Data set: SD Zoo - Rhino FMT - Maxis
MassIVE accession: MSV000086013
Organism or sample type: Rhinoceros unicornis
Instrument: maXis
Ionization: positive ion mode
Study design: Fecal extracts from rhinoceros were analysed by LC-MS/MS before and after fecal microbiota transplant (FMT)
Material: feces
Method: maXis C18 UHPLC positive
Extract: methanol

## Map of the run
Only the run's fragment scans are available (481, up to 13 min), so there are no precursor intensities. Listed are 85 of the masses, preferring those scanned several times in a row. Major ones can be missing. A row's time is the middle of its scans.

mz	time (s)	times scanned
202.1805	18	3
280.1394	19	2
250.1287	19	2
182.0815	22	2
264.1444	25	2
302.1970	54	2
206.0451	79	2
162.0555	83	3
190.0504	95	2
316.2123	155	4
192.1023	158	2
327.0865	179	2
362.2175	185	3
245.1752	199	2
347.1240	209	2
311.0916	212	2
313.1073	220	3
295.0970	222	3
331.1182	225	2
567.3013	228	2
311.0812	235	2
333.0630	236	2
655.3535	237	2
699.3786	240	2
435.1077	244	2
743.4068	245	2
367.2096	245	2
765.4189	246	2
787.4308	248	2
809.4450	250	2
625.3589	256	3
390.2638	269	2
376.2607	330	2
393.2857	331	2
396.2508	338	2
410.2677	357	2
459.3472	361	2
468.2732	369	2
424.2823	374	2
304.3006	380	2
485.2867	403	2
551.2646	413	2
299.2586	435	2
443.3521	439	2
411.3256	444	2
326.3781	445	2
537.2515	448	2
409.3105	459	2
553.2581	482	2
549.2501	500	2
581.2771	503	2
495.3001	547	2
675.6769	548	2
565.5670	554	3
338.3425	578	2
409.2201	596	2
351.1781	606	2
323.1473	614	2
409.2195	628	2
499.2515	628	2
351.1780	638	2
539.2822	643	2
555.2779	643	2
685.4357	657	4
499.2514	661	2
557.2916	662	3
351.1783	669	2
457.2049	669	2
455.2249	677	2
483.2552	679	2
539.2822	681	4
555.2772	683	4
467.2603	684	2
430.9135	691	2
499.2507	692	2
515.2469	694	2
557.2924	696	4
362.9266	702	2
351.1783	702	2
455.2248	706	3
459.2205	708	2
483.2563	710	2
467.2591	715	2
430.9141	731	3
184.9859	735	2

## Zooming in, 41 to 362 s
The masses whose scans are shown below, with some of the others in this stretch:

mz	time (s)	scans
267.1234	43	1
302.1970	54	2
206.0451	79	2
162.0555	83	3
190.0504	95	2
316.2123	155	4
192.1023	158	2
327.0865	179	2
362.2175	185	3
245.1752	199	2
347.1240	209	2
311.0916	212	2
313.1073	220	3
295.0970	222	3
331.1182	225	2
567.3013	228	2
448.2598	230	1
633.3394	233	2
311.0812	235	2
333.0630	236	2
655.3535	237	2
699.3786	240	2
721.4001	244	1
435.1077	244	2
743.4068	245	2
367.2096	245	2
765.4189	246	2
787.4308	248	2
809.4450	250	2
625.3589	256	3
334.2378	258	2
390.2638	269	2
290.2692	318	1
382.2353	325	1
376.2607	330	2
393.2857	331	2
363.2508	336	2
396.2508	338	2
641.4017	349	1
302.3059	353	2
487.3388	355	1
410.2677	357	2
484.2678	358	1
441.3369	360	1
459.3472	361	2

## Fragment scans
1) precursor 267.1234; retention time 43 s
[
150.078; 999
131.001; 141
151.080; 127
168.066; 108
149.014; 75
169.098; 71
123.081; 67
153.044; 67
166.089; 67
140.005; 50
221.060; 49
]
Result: No confident match or formula.

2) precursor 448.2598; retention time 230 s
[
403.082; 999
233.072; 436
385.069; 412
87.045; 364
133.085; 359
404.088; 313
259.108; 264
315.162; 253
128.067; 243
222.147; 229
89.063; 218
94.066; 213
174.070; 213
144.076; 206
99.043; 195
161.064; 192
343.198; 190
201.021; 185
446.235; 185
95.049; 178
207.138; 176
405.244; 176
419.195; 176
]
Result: Low-mass fragments fit 94.066 C6H8N+, 87.045 C4H7O2+.

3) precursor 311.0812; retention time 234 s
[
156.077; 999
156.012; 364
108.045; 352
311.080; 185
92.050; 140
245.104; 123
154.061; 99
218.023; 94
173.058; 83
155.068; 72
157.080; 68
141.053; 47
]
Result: Likely Sulfadimethoxine, COc1cc(NS(=O)(=O)c2ccc(N)cc2)nc(OC)n1 (C12H14N4O4S, [M+H]+). Class: Benzene and substituted derivatives.
Assigned peaks: 92.050: C6H6N+ from *c1ccc(N)cc1; 108.045: C6H6NO+; 154.061: C6H8N3O2+ from *Nc1cc(OC)nc(OC)n1; 156.012: C6H6NO2S+ from *S(=O)(=O)c1ccc(N)cc1; 156.077: C6H10N3O2+ from *Nc1cc(OC)nc(OC)n1; 245.104: C12H13N4O2+; 311.080: precursor
Ranked candidates for C12H14N4O4S [M+H]+: Sulfadimethoxine, COc1cc(NS(=O)(=O)c2ccc(N)cc2)nc(OC)n1 (0.79); sulphamoprine, COc1cc(OC)nc(NS(=O)(=O)c2ccc(N)cc2)n1 (0.09); Sulfadoxine, COc1ncnc(NS(=O)(=O)c2ccc(N)cc2)c1OC (0.05); not listed (0.07)

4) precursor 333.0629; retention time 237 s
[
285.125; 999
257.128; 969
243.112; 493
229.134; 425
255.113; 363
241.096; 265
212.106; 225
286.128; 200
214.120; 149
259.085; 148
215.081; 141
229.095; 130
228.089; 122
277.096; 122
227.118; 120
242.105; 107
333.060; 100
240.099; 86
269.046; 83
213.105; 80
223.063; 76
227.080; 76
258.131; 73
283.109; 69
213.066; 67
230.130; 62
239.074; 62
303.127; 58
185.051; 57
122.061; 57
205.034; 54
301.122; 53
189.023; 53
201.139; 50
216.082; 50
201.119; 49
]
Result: Comes out with scan 3, and together they fit one molecule, C12H14N4O4S, as [M+H]+ there and [M+Na]+ here. That would make the ion C12H14N4NaO4S+.

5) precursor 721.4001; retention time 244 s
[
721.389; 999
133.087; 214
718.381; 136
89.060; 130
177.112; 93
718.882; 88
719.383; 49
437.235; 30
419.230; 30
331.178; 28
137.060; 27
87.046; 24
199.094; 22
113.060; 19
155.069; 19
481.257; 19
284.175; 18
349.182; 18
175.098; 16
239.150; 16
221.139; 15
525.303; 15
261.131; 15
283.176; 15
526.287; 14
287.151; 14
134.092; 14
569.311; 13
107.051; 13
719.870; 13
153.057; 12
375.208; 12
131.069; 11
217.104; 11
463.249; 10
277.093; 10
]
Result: Low-mass fragments fit 133.087 C6H13O3+, 89.060 C4H9O2+. Often a marker: 133.087 (polyethylene glycol unit), 89.060 (polyethylene glycol unit); isomers are possible.

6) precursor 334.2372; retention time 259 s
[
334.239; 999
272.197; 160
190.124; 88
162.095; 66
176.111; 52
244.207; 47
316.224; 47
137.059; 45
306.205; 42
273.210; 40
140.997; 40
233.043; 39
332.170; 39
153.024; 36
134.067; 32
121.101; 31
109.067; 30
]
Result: Composition C20H32NO3+; not identified further. This scan alone may not settle the call.

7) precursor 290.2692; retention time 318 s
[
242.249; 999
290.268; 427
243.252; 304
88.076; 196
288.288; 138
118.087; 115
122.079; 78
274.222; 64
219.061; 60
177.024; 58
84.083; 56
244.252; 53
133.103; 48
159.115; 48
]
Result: Ion formula probably C16H36NO3+. This scan alone may not settle the call.
Assigned peaks: 88.076: C4H10NO+; 118.087: C5H12NO2+; 242.249: C15H32NO+; 290.268: precursor

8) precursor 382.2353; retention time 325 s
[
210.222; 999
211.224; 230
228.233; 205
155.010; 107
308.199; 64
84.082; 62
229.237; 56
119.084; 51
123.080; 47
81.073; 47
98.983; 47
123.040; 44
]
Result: Ion formula probably C17H37NO6P+.
Assigned peaks: 84.082: C5H10N+; 123.080: C8H11O+; 155.010: C3H8O5P+; 210.222: C14H28N+; 228.233: C14H30NO+; 308.199: C14H31NO4P+

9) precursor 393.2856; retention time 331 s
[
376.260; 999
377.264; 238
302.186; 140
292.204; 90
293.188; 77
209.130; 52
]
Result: [M+NH4]+ of C21H33N3O3; best candidate, uncertain: CC(C)(C)C(=O)Nc1cc(NC(=O)C(C)(C)C)cc(NC(=O)C(C)(C)C)c1. Class: Benzene and substituted derivatives.
Assigned peaks: 209.130: C11H17N2O2+; 292.204: C16H26N3O2+; 293.188: C16H25N2O3+; 376.260: C21H34N3O3+
Ranked candidates for C21H33N3O3 [M+NH4]+: CC(C)(C)C(=O)Nc1cc(NC(=O)C(C)(C)C)cc(NC(=O)C(C)(C)C)c1 (0.67); N-[3,5-bis(2-methylbutanoylamino)phenyl]-2-methylbutanamide, CCC(C)C(=O)Nc1cc(NC(=O)C(C)CC)cc(NC(=O)C(C)CC)c1 (0.05); not listed (0.28)

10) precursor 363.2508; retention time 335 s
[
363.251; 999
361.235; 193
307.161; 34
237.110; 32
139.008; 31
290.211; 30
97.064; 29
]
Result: Ion formula probably C20H36NaO4+. This scan alone may not settle the call.

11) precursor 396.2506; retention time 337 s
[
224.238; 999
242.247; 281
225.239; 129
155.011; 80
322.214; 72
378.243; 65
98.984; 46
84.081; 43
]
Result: Likely formula C18H38NO6P ([M+H]+, ion C18H39NO6P+).
Assigned peaks: 84.081: C5H10N+; 98.984: H4O4P+; 155.011: C3H8O5P+; 224.238: C15H30N+; 322.214: C15H33NO4P+; 378.243: C18H37NO5P+

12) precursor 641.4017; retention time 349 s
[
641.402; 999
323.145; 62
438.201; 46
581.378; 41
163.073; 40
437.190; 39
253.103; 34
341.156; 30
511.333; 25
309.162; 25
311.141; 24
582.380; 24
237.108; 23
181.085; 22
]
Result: Ion formula probably C36H58NaO8+. This scan alone may not settle the call.
Assigned peaks: 163.073: C8H12NaO2+; 253.103: C20H13+; 323.145: C24H19O+; 341.156: C24H21O2+; 641.402: precursor

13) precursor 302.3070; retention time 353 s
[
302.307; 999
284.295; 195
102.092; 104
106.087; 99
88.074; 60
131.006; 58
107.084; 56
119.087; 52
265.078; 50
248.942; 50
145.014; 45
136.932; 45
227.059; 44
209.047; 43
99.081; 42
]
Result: Likely formula C18H39NO2 ([M+H]+, ion C18H40NO2+).

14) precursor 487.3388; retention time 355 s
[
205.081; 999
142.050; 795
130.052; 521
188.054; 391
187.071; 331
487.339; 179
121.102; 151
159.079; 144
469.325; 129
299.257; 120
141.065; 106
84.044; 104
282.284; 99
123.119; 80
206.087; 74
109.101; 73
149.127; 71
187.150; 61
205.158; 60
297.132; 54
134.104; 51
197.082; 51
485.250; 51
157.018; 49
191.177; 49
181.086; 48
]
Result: Low-mass fragments fit 142.050 C6H8NO3+, 121.102 C9H13+, 109.101 C8H13+, 84.044 C4H6NO+.

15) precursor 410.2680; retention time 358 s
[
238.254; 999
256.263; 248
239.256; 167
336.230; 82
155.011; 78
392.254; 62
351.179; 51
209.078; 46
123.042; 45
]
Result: Likely the lipid LPE O-14:1 (C19H40NO6P, [M+H]+).
Assigned peaks: 155.011: C3H8O5P+; 238.254: C16H32N+; 256.263: C16H34NO+; 336.230: C16H35NO4P+

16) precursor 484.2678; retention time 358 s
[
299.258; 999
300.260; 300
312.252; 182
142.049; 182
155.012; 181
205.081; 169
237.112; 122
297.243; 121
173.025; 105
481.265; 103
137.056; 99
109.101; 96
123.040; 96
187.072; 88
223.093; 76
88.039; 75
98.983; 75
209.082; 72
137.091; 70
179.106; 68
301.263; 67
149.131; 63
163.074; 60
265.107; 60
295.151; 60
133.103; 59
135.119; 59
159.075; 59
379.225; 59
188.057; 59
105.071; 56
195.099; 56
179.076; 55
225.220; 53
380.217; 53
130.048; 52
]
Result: Tentatively the lipid LPS 15:0 (C21H42NO9P, [M+H]+). This scan alone may not settle the call.
Assigned peaks: 88.039: C3H6NO2+; 105.071: C8H9+; 109.101: C8H13+; 155.012: C3H8O5P+; 173.025: C6H8NO3P+•; 209.082: C11H13O4+; 265.107: C14H17O5+; 297.243: C18H33O3+; 299.258: C18H35O3+; 379.225: C18H36O6P+

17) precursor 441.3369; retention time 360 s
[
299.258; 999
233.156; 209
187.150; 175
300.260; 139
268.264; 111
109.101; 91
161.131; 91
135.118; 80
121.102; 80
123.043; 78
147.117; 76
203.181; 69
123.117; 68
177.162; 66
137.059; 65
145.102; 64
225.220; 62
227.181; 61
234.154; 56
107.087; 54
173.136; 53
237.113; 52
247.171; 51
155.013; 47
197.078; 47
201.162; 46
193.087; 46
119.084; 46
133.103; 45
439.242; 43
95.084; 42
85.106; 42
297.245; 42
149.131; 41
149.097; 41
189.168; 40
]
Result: Composition C29H45O3+; not identified further. This scan alone may not settle the call.
Assigned peaks: 107.087: C8H11+; 109.101: C8H13+; 121.102: C9H13+; 123.117: C9H15+; 135.118: C10H15+; 145.102: C11H13+; 147.117: C11H15+; 149.097: C10H13O+; 193.087: C11H13O3+; 203.181: C15H23+; 227.181: C17H23+; 247.171: C16H23O2+; 297.245: C18H33O3+; 299.258: C18H35O3+
Ranked candidates for C29H44O3 [M+H]+: Akebonic Acid, C=C1CCC2(C(=O)O)CCC3(C)C(=CCC4C5(C)CCC(O)C(C)(C)C5CCC43C)C2C1 (0.11); not listed (0.89)

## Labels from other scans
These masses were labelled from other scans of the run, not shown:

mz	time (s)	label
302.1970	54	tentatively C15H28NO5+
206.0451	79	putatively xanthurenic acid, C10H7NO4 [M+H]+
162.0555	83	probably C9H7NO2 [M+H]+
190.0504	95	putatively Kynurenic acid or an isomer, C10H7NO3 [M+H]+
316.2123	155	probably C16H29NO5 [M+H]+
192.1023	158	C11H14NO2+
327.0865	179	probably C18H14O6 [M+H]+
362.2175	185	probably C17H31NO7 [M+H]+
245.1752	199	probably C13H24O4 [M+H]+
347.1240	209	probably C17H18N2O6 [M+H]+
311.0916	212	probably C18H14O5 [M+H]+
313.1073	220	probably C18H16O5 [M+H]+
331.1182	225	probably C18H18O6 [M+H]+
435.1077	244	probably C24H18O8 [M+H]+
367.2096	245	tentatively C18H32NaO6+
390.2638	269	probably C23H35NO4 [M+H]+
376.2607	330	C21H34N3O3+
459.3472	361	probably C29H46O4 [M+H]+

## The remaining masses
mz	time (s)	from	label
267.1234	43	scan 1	unknown
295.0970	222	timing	probably [M+H-2H2O]+ of the molecule that gives 331.1182 (C18H18O6)
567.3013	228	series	probably an ethoxylated polymer, one of a series with steps of C2H4O
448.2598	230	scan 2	unknown
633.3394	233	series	probably an ethoxylated polymer, one of a series with steps of C2H4O
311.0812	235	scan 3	likely Sulfadimethoxine, C12H14N4O4S [M+H]+, often an added standard
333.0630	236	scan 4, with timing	probably [M+Na]+ of the molecule that gives 311.0812 (likely Sulfadimethoxine), often an added standard
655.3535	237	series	probably an ethoxylated polymer, one of a series with steps of C2H4O
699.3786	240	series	probably an ethoxylated polymer, one of a series with steps of C2H4O
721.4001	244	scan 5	unknown
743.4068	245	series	probably an ethoxylated polymer, one of a series with steps of C2H4O
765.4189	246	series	probably an ethoxylated polymer, one of a series with steps of C2H4O
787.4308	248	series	probably an ethoxylated polymer, one of a series with steps of C2H4O
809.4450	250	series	probably an ethoxylated polymer, one of a series with steps of C2H4O
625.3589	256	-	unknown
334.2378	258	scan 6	probably C20H32NO3+
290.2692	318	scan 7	tentatively C16H36NO3+
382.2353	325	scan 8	tentatively C17H37NO6P+
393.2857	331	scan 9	tentatively CC(C)(C)C(=O)Nc1cc(NC(=O)C(C)(C)C)cc(NC(=O)C(C)(C)C)c1, C21H33N3O3 [M+NH4]+, usually a lab contaminant
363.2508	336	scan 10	tentatively C20H36NaO4+
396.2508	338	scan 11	probably C18H38NO6P [M+H]+
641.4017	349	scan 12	tentatively C36H58NaO8+
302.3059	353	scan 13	probably C18H39NO2 [M+H]+
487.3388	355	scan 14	unknown
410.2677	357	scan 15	likely LPE O-14:1, C19H40NO6P [M+H]+
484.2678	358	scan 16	tentatively LPS 15:0, C21H42NO9P [M+H]+
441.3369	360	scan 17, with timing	probably [M+H-H2O]+ of the molecule that gives 459.3472 (C29H46O4)

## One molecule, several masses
- At 225 s, 2 masses probably come from one molecule, C18H18O6: 331.1182 [M+H]+ and 295.0970 [M+H-2H2O]+.
- At 235 s, 2 masses probably come from one molecule, likely Sulfadimethoxine (C12H14N4O4S), often an added standard: 311.0812 [M+H]+ and 333.0630 [M+Na]+.
- At 361 s, 2 masses probably come from one molecule, C29H46O4: 459.3472 [M+H]+ and 441.3369 [M+H-H2O]+.